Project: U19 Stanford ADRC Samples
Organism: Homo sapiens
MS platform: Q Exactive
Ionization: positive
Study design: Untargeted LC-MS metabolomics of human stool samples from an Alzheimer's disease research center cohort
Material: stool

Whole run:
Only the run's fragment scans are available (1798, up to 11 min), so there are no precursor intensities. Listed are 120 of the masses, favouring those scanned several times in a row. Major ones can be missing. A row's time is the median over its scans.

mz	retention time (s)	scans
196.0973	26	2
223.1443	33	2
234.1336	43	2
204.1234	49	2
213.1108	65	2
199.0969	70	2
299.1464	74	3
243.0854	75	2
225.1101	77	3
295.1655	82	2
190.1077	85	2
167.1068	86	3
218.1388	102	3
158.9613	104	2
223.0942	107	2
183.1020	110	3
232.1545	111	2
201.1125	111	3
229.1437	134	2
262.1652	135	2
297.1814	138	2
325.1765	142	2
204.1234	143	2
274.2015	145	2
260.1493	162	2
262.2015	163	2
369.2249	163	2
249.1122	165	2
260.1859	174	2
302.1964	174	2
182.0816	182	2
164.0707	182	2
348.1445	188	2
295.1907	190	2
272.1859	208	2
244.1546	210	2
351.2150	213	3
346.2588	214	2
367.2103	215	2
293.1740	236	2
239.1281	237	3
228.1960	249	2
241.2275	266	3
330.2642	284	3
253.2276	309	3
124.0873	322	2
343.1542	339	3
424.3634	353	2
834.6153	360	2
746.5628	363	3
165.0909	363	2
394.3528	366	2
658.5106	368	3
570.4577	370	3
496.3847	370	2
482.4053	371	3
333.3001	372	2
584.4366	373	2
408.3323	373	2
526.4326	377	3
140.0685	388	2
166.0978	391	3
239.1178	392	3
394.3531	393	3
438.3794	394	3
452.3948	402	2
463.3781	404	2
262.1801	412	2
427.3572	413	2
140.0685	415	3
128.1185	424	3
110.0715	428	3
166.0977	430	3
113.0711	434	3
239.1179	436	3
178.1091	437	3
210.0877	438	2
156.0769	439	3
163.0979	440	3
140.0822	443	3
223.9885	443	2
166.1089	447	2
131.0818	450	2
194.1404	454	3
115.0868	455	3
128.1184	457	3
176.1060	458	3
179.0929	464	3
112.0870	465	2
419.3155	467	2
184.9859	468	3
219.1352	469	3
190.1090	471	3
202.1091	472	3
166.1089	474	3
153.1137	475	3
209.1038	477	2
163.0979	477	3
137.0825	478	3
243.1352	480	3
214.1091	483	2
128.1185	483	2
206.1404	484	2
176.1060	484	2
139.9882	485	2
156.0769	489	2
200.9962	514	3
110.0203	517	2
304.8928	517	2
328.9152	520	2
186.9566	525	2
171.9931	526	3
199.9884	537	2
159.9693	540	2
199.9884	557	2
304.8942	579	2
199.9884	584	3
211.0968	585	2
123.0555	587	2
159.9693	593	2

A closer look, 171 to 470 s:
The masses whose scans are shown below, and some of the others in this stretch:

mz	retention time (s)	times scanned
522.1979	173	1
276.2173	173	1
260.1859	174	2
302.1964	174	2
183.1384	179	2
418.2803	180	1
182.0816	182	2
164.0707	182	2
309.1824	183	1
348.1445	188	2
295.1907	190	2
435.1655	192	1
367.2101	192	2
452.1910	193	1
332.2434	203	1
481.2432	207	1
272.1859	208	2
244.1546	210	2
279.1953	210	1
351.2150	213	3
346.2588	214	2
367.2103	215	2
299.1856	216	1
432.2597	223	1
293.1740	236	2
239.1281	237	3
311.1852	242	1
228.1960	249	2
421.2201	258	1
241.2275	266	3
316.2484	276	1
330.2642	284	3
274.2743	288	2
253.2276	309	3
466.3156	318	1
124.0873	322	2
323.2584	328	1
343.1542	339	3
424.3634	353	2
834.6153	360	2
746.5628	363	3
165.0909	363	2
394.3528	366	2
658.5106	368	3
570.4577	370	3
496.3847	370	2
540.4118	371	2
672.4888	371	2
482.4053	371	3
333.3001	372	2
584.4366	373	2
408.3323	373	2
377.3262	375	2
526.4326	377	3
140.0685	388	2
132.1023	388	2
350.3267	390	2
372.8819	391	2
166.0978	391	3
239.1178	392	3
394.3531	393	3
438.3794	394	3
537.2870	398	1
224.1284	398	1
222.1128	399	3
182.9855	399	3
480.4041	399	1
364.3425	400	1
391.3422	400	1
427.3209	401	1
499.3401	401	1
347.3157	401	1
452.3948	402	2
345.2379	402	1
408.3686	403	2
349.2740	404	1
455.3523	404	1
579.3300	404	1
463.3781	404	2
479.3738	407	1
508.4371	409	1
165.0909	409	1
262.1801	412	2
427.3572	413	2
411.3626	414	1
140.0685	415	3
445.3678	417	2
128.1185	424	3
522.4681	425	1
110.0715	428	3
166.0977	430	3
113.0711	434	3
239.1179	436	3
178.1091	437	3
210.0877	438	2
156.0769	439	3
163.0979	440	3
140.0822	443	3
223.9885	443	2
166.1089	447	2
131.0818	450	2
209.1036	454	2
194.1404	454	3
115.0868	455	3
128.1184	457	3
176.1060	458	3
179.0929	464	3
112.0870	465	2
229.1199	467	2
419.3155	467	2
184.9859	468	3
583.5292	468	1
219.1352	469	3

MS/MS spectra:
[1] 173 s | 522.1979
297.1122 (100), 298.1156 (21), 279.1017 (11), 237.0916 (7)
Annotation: Tentative composition C25H32NO11+.
Peak assignments: 237.0916 = C16H13O2+ | 279.1017 = C18H15O3+ | 297.1122 = C18H17O4+

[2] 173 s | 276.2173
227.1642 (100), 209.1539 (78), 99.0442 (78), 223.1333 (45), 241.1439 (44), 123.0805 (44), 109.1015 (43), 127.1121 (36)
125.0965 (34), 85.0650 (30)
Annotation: Tentative composition C14H30NO4+.
Peak assignments: 85.0650 = C5H9O+ | 99.0442 = C5H7O2+ | 109.1015 = C8H13+ | 123.0805 = C8H11O+ | 125.0965 = C8H13O+ | 127.1121 = C8H15O+ | 209.1539 = C13H21O2+ | 227.1642 = C13H23O3+

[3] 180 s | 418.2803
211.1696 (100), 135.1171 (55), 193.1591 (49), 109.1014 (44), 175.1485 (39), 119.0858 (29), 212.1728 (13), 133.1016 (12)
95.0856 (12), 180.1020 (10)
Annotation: Ion C21H40NO7+, likely [M+NH4]+ of C21H36O7; structure open.
Peak assignments: 95.0856 = C7H11+ | 109.1014 = C8H13+ | 119.0858 = C9H11+ | 133.1016 = C10H13+ | 135.1171 = C10H15+ | 175.1485 = C13H19+ | 180.1020 = C10H14NO2+ | 193.1591 = C13H21O+ | 211.1696 = C13H23O2+

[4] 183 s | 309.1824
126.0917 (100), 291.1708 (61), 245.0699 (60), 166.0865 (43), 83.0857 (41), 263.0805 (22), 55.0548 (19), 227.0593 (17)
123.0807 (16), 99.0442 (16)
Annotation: Tentative composition C16H25N2O4+. This scan alone may not settle the call.
Peak assignments: 55.0548 = C4H7+ | 83.0857 = C6H11+ | 99.0442 = C5H7O2+ | 123.0807 = C8H11O+ | 126.0917 = C7H12NO+ | 166.0865 = C9H12NO2+ | 291.1708 = C16H23N2O3+

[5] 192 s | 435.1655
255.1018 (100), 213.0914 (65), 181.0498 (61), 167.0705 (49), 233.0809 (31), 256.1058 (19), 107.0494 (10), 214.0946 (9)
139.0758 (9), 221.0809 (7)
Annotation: Tentative composition C22H27O9+.
Peak assignments: 107.0494 = C7H7O+ | 139.0758 = C8H11O2+ | 167.0705 = C9H11O3+ | 181.0498 = C9H9O4+ | 213.0914 = C14H13O2+ | 221.0809 = C12H13O4+ | 233.0809 = C13H13O4+ | 255.1018 = C16H15O3+
Ranked candidates for C22H26O9 [M+H]+: 0.14 Ciwujiatone, COc1cc(C(=O)C2COC(c3cc(OC)c(O)c(OC)c3)C2CO)cc(OC)c1O | 0.86 other

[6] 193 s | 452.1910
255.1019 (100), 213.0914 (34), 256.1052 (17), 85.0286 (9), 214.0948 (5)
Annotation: Tentative composition C22H30NO9+. This ion alone may not settle the call.
Peak assignments: 85.0286 = C4H5O2+ | 213.0914 = C14H13O2+ | 255.1019 = C16H15O3+

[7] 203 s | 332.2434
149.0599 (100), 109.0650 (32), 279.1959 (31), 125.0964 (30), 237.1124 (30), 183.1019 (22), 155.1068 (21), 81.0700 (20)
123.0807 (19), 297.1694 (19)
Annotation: Ion C17H34NO5+, likely [M+NH4]+ of C17H30O5; structure open.
Peak assignments: 81.0700 = C6H9+ | 109.0650 = C7H9O+ | 123.0807 = C8H11O+ | 125.0964 = C8H13O+ | 149.0599 = C9H9O2+ | 155.1068 = C9H15O2+ | 279.1959 = C17H27O3+

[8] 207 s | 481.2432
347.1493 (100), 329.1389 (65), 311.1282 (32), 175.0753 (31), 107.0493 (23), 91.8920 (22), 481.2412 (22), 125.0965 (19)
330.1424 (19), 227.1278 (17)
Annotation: Low-mass fragments fit 125.0965 C8H13O+, 107.0493 C7H7O+. No formula scored well. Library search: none.

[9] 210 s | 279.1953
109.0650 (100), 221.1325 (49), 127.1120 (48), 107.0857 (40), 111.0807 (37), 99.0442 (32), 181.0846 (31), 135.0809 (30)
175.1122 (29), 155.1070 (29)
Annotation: Low-mass fragments fit 155.1070 C9H15O2+, 135.0809 C9H11O+, 127.1120 C8H15O+, 111.0807 C7H11O+, 109.0650 C7H9O+, 107.0857 C8H11+, 99.0442 C5H7O2+. No formula scored well. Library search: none.

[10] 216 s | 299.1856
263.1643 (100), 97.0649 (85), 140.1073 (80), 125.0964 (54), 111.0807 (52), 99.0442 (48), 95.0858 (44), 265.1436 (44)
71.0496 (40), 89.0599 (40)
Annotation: Tentative composition C16H27O5+.
Peak assignments: 71.0496 = C4H7O+ | 89.0599 = C4H9O2+ | 95.0858 = C7H11+ | 97.0649 = C6H9O+ | 99.0442 = C5H7O2+ | 111.0807 = C7H11O+ | 125.0964 = C8H13O+ | 263.1643 = C16H23O3+ | 265.1436 = C15H21O4+

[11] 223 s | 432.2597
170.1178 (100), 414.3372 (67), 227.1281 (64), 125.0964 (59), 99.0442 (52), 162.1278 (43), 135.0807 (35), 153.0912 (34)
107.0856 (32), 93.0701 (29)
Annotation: Tentative composition C21H38NO8+.
Peak assignments: 93.0701 = C7H9+ | 99.0442 = C5H7O2+ | 107.0856 = C8H11+ | 125.0964 = C8H13O+ | 135.0807 = C9H11O+ | 153.0912 = C9H13O2+ | 162.1278 = C11H16N+ | 170.1178 = C9H16NO2+ | 227.1281 = C12H19O4+

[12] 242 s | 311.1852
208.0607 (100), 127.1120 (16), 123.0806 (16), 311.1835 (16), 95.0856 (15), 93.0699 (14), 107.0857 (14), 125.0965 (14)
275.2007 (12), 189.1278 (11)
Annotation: Tentative composition C17H27O5+.

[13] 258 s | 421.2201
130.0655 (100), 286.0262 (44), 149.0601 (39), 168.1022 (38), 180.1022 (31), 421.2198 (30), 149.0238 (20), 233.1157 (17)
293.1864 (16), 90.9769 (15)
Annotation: Composition C21H34NaO7+; not identified further. This scan alone may not settle the call. Much of the strong signal is not assigned to this ion.

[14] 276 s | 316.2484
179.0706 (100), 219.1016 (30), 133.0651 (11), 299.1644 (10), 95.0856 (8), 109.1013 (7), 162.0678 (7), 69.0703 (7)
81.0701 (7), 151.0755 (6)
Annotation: Tentative composition C17H34NO4+. This scan alone may not settle the call. Much of the strong signal is not assigned to this ion.

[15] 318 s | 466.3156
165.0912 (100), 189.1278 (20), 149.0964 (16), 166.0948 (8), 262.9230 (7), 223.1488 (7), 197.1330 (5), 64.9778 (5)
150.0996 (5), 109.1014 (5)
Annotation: Tentative composition C26H44NO6+.
Peak assignments: 109.1014 = C8H13+ | 149.0964 = C10H13O+ | 165.0912 = C10H13O2+ | 189.1278 = C13H17O+ | 197.1330 = C15H17+ | 223.1488 = C17H19+

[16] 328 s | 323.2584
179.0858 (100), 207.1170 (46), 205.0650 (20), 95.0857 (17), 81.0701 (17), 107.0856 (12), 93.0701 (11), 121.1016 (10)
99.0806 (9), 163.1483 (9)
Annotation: Composition C20H35O3+; not identified further. Much of the strong signal is not assigned to this ion.

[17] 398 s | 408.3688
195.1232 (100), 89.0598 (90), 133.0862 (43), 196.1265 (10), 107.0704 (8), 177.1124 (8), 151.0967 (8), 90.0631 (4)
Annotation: [M+NH4]+ of C22H46O5; a weak lead is 2-[2-[2-(2-tetradecoxyethoxy)ethoxy]ethoxy]ethanol, CCCCCCCCCCCCCCOCCOCCOCCOCCO or something close to it. Class: Organooxygen compounds.
Peak assignments: 107.0704 = C4H11O3+ | 151.0967 = C6H15O4+ | 195.1232 = C8H19O5+

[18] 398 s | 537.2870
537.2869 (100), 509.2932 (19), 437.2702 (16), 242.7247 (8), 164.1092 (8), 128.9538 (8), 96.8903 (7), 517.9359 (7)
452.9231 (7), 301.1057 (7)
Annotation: Tentative composition C33H37N4O3+. This scan alone may not settle the call.

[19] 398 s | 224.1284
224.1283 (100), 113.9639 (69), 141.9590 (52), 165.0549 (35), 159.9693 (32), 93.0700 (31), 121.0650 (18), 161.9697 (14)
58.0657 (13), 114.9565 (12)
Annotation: Composition C12H18NO3+; not identified further. This scan alone may not settle the call.

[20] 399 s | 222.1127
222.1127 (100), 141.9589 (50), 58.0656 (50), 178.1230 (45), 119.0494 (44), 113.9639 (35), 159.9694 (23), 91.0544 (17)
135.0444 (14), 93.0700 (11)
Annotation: Tentative composition C12H16NO3+.
Peak assignments: 58.0656 = C3H8N+ | 91.0544 = C7H7+ | 93.0700 = C7H9+ | 119.0494 = C8H7O+ | 135.0444 = C8H7O2+ | 178.1230 = C11H16NO+ | 222.1127 = C12H16NO3+ precursor

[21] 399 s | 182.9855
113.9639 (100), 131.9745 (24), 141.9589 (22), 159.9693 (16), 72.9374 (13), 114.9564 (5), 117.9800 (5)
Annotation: Likely inorganic or metal-containing ion.

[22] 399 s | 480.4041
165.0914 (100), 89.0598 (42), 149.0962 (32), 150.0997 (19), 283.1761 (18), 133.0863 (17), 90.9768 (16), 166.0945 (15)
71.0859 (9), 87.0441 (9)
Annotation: Tentative composition C29H54NO4+. This ion alone may not settle the call.
Peak assignments: 71.0859 = C5H11+ | 87.0441 = C4H7O2+ | 149.0962 = C10H13O+ | 165.0914 = C10H13O2+

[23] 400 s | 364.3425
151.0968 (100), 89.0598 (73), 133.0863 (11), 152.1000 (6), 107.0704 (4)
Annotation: [M+NH4]+ of C20H42O4; a weak lead is 2-[2-(2-tetradecoxyethoxy)ethoxy]ethanol, CCCCCCCCCCCCCCOCCOCCOCCO or something close to it. Class: Organooxygen compounds.
Peak assignments: 107.0704 = C4H11O3+ | 151.0968 = C6H15O4+

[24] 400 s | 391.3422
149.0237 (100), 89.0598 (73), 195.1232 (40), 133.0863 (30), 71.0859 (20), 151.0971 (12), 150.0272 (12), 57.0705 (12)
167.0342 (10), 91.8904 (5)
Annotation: Comes out with scan 17, and the two masses fit one molecule, C22H46O5, as [M+NH4]+ there and [M+H]+ here. So this ion is probably C22H47O5+.
Peak assignments: 57.0705 = C4H9+ | 71.0859 = C5H11+ | 151.0971 = C6H15O4+ | 195.1232 = C8H19O5+

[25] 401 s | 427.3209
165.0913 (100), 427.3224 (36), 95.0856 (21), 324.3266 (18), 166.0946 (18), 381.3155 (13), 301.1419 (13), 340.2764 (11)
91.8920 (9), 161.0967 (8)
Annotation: Ion C28H43O3+, likely [M+H]+ of C28H42O3; structure open.
Peak assignments: 95.0856 = C7H11+ | 161.0967 = C11H13O+ | 165.0913 = C10H13O2+ | 340.2764 = C24H36O+• | 381.3155 = C27H41O+ | 427.3224 = C28H43O3+ precursor
Ranked candidates for C28H42O3 [M+H]+: 0.35 CC(C)=CCCC(C)=CCCC(C)=CCCC(C)(O)CCC1=CC(=O)C(C)=C(C)C1=O | 0.20 CC(C)=CCCC(C)=CCCC(C)=CCCC(C)(O)CCC1=C(C)C(=O)C=C(C)C1=O | 0.08 CCC(C)=CCCC(C)=CCCC(C)=CCC(C)(O)CCC1=C(C)C(=O)C(C)=CC1=O | 0.07 CCC(C)=CCCC(C)=CCCC(C)=CCC(C)(O)CCC1=CC(=O)C(C)=C(C)C1=O | 0.30 other

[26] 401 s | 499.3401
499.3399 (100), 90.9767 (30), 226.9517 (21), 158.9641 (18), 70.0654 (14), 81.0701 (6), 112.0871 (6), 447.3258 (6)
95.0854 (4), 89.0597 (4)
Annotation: Low-mass fragments fit 112.0871 C5H10N3+, 95.0854 C7H11+, 89.0597 C4H9O2+, 81.0701 C6H9+, 70.0654 C4H8N+. Often a marker: 70.0654 (proline immonium); isomers are possible. No formula scored well. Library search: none.

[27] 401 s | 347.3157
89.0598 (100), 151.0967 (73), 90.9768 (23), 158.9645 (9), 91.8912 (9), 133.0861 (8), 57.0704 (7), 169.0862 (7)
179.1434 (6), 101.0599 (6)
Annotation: Comes out with scan 23, and the two masses fit one molecule, C20H42O4, as [M+NH4]+ there and [M+H]+ here. Likely 2-[2-(2-tetradecoxyethoxy)ethoxy]ethanol, CCCCCCCCCCCCCCOCCOCCOCCO or a close isomer (C20H42O4, [M+H]+). Class: Organooxygen compounds.
Peak assignments: 57.0704 = C4H9+ | 101.0599 = C5H9O2+ | 151.0967 = C6H15O4+ | 179.1434 = C12H19O+

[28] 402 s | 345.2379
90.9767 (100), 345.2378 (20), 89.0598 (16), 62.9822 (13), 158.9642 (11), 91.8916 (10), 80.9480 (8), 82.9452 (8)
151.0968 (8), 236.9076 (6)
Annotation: Low-mass fragments fit 151.0968 C6H15O4+, 89.0598 C4H9O2+. Often a marker: 89.0598 (polyethylene glycol unit); isomers are possible. No formula scored well. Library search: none.

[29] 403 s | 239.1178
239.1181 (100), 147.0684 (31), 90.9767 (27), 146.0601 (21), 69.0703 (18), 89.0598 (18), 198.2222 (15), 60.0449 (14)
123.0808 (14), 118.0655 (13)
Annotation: Tentative composition C15H15N2O+. This spectrum alone may not be enough to confirm it.

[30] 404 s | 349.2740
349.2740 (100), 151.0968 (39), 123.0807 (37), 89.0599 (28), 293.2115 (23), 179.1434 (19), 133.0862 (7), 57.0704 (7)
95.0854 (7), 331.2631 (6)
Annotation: Ion C22H37O3+, likely [M+H]+ of C22H36O3; structure open.
Peak assignments: 57.0704 = C4H9+ | 95.0854 = C7H11+ | 123.0807 = C8H11O+ | 179.1434 = C12H19O+ | 293.2115 = C18H29O3+ | 331.2631 = C22H35O2+ | 349.2740 = C22H37O3+ precursor
Ranked candidates for C22H36O3 [M+H]+: 0.29 12,15-Epoxy-13,14-dimethyleicosa-10,12,14-trienoic acid, CCCCCc1oc(C=CCCCCCCCCC(=O)O)c(C)c1C | 0.71 other

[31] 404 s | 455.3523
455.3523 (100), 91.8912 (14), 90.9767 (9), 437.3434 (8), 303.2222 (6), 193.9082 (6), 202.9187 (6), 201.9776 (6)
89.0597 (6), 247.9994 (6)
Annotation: Tentative composition C30H47O3+.

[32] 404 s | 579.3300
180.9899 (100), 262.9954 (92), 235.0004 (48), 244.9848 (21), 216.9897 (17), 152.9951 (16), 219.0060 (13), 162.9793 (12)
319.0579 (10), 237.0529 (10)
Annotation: Ion C28H52O10P+, likely [M+H]+ of C28H51O10P; structure open.
Peak assignments: 152.9951 = C3H6O5P+ | 162.9793 = C4H4O5P+ | 180.9899 = C4H6O6P+ | 216.9897 = C7H6O6P+ | 219.0060 = C7H8O6P+ | 235.0004 = C7H8O7P+ | 237.0529 = C8H14O6P+ | 244.9848 = C8H6O7P+ | 262.9954 = C8H8O8P+
Ranked candidates for C28H51O10P [M+H]+: 0.18 CCCCOC(=O)CC(C(=O)OCCCC)P(=O)(OCCCC)C(CC(=O)OCCCC)C(=O)OCCCC (in silico) | 0.82 other

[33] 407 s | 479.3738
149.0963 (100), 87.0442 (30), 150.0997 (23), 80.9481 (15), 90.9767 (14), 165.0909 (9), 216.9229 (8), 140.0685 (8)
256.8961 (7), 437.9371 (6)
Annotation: Tentative composition C29H51O5+.
Peak assignments: 87.0442 = C4H7O2+ | 149.0963 = C10H13O+ | 165.0909 = C10H13O2+
Ranked candidates for C29H50O5 [M+H]+: 0.05 Cc1c(C)c2c(c(C)c1O)CCC(C)(CCCC(CO)CCCC(CO)CCCC(C)CO)O2 | 0.03 CC1=C(C)C2(OO)OC(C)(CCCC(C)CCCC(C)CCCC(C)C)CCC23OC3(C)C1=O | 0.03 CCCCCCCCCCCCCCCCC1(C)CCC23OC2(C)C(=O)C(C)=C(C)C3(OO)O1 | 0.89 other

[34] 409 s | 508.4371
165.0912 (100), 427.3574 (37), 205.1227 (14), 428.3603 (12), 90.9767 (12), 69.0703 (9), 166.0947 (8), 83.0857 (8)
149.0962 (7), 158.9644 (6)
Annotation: Ion C31H58NO4+, likely [M+NH4]+ of C31H54O4; structure open.
Peak assignments: 69.0703 = C5H9+ | 83.0857 = C6H11+ | 149.0962 = C10H13O+ | 165.0912 = C10H13O2+ | 205.1227 = C13H17O2+ | 427.3574 = C29H47O2+

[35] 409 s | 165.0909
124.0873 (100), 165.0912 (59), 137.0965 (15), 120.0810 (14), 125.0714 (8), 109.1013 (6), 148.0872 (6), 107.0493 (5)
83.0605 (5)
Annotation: Precursor loses CO to 137.0965. Low-mass fragments fit 148.0872 C8H10N3+, 137.0965 C9H13O+, 125.0714 C6H9N2O+, 124.0873 C6H10N3+, 120.0810 C8H10N+, 109.1013 C8H13+, 107.0493 C7H7O+. No formula scored well. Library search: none.

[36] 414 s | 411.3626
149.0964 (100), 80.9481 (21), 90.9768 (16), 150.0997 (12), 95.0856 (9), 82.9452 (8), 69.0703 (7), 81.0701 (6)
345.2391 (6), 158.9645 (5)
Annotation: Ion C29H47O+, likely [M+H]+ of C29H46O; structure open.
Peak assignments: 69.0703 = C5H9+ | 81.0701 = C6H9+ | 95.0856 = C7H11+ | 149.0964 = C10H13O+
Ranked candidates for C29H46O [M+H]+: 0.11 CC(C)=CCCC(C)CCCC(C)=CCCC1(C)CCc2cc(C)c(C)c(C)c2O1 | 0.06 CC(C)=CCCC(C)=CCCC(C)CCCC1(C)CCc2c(C)cc(C)c(C)c2O1 (in silico) | 0.83 other

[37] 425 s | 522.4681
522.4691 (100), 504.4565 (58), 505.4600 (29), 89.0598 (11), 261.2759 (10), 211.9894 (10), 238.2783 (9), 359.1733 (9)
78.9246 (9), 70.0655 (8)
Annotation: Precursor loses H2O to 504.4565. Low-mass fragments fit 89.0598 C4H9O2+, 70.0655 C4H8N+. Often a marker: 89.0598 (polyethylene glycol unit); isomers are possible. No formula scored well. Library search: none.

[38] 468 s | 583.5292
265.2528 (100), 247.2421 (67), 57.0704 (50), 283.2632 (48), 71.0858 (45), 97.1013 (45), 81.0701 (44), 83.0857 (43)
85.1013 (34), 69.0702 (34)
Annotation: Ion C36H71O5+, likely [M+H]+ of C36H70O5; structure open. This scan alone may not settle the call.
Peak assignments: 57.0704 = C4H9+ | 69.0702 = C5H9+ | 71.0858 = C5H11+ | 81.0701 = C6H9+ | 83.0857 = C6H11+ | 85.1013 = C6H13+ | 97.1013 = C7H13+ | 247.2421 = C18H31+ | 265.2528 = C18H33O+ | 283.2632 = C18H35O2+
Ranked candidates for C36H70O5 [M+H]+: 0.15 12-(12-hydroxyoctadecanoyloxy)octadecanoic acid, CCCCCCC(O)CCCCCCCCCCC(=O)OC(CCCCCC)CCCCCCCCCCC(=O)O | 0.04 12-(7-hydroxyoctadecanoyloxy)octadecanoic acid, CCCCCCCCCCCC(O)CCCCCC(=O)OC(CCCCCC)CCCCCCCCCCC(=O)O | 0.03 8-hydroxyoctadecanoyl 8-hydroxyoctadecanoate, CCCCCCCCCCC(O)CCCCCCC(=O)OC(=O)CCCCCCC(O)CCCCCCCCCC | 0.78 other

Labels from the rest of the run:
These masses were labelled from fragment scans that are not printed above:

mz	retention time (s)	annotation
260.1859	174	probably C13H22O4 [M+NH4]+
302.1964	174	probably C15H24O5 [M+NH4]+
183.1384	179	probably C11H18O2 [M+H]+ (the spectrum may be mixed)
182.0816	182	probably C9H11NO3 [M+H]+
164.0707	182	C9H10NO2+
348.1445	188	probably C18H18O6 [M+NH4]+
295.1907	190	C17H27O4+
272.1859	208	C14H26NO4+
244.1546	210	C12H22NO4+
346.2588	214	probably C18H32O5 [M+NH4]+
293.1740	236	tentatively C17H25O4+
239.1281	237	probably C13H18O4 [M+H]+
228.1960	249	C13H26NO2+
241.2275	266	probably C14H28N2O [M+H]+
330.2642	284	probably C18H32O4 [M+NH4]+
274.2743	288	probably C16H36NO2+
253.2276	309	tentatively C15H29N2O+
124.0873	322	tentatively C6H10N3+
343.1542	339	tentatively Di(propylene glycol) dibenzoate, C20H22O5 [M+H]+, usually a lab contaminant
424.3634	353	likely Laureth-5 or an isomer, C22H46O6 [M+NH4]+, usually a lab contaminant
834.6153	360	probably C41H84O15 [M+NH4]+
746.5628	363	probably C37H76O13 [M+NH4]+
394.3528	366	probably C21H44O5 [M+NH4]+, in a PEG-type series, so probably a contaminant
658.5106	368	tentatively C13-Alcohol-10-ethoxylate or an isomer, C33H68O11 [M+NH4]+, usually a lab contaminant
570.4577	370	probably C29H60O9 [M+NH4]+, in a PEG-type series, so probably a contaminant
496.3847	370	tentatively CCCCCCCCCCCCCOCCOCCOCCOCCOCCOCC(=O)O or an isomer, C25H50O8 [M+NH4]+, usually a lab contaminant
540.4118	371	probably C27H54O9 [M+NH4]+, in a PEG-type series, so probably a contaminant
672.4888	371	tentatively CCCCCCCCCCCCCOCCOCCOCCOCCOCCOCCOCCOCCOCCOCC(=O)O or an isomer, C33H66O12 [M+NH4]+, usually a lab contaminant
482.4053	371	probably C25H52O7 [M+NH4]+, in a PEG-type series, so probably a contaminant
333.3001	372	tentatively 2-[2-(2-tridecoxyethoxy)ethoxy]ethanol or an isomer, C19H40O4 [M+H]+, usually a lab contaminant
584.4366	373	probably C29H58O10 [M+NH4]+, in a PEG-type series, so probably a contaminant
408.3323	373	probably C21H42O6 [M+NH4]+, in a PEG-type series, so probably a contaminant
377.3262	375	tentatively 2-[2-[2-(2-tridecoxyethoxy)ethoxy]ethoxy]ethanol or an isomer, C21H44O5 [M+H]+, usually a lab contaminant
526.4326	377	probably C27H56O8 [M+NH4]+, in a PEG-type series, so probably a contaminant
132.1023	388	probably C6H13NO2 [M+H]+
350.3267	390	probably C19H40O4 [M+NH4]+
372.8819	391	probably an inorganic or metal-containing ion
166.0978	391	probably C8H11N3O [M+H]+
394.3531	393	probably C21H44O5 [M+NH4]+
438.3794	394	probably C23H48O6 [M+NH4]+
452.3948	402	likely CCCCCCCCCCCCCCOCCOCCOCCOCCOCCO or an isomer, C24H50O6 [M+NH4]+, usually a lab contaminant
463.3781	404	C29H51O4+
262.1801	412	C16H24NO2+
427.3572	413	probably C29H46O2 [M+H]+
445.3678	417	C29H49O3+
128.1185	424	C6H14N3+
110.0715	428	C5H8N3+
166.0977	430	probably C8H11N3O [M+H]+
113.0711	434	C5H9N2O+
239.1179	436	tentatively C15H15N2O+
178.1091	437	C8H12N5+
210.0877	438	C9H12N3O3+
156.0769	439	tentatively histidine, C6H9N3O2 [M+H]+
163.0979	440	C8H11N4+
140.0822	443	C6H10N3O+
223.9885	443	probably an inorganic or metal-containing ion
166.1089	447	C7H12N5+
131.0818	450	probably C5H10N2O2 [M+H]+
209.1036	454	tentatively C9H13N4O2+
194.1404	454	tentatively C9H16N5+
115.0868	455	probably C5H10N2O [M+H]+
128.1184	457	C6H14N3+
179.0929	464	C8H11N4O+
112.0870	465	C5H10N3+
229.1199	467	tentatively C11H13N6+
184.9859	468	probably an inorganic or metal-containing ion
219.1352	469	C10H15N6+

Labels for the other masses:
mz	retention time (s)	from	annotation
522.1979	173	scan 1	tentatively C25H32NO11+
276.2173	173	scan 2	tentatively C14H30NO4+
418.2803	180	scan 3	probably C21H36O7 [M+NH4]+
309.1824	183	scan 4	tentatively C16H25N2O4+
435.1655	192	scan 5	tentatively C22H27O9+
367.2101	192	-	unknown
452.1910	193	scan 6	tentatively C22H30NO9+
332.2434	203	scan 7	probably C17H30O5 [M+NH4]+
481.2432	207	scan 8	unknown
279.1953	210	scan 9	unknown
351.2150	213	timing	probably [M+Na]+ of the molecule that gives 346.2588 (C18H32O5)
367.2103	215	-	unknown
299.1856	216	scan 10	tentatively C16H27O5+
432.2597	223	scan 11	tentatively C21H38NO8+
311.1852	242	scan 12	tentatively C17H27O5+
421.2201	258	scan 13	probably C21H34NaO7+ (the spectrum may be mixed)
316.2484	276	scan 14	tentatively C17H34NO4+ (the spectrum may be mixed)
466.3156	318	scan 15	tentatively C26H44NO6+
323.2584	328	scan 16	probably C20H35O3+ (the spectrum may be mixed)
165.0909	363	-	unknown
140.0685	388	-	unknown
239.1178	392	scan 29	tentatively C15H15N2O+
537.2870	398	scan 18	tentatively C33H37N4O3+
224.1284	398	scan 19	probably C12H18NO3+
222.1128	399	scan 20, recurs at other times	tentatively C12H16NO3+ (perhaps background, or a peak's tail)
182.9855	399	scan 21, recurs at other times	probably an inorganic or metal-containing ion (perhaps background, or a peak's tail)
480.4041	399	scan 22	tentatively C29H54NO4+
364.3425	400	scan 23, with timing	probably [M+NH4]+ of the molecule that gives 347.3157 (likely 2-[2-(2-tetradecoxyethoxy)ethoxy]ethanol or an isomer), usually a lab contaminant
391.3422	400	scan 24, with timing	probably [M+H]+ of the molecule that gives 408.3686 (C22H46O5), usually a lab contaminant
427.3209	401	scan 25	probably C28H42O3 [M+H]+
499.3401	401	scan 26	unknown
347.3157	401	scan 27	likely 2-[2-(2-tetradecoxyethoxy)ethoxy]ethanol or an isomer, C20H42O4 [M+H]+, usually a lab contaminant
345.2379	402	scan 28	unknown
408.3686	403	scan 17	tentatively 2-[2-[2-(2-tetradecoxyethoxy)ethoxy]ethoxy]ethanol or an isomer, C22H46O5 [M+NH4]+, usually a lab contaminant
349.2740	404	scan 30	probably C22H36O3 [M+H]+
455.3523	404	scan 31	tentatively C30H47O3+
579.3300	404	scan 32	probably C28H51O10P [M+H]+
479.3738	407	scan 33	tentatively C29H51O5+
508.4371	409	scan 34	probably C31H54O4 [M+NH4]+
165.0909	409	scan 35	unknown
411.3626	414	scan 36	probably C29H46O [M+H]+
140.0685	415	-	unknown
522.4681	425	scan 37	unknown
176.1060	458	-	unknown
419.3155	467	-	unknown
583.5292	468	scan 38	probably C36H70O5 [M+H]+

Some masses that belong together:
- At 214 s, 2 masses probably come from one molecule, C18H32O5: 346.2588 [M+NH4]+ and 351.2150 [M+Na]+.
- At 401 s, 2 masses probably come from one molecule, likely 2-[2-(2-tetradecoxyethoxy)ethoxy]ethanol or an isomer (C20H42O4), usually a lab contaminant: 347.3157 [M+H]+ and 364.3425 [M+NH4]+.
- At 403 s, 2 masses probably come from one molecule, tentatively 2-[2-[2-(2-tetradecoxyethoxy)ethoxy]ethoxy]ethanol or an isomer (C22H46O5), usually a lab contaminant: 408.3686 [M+NH4]+ and 391.3422 [M+H]+.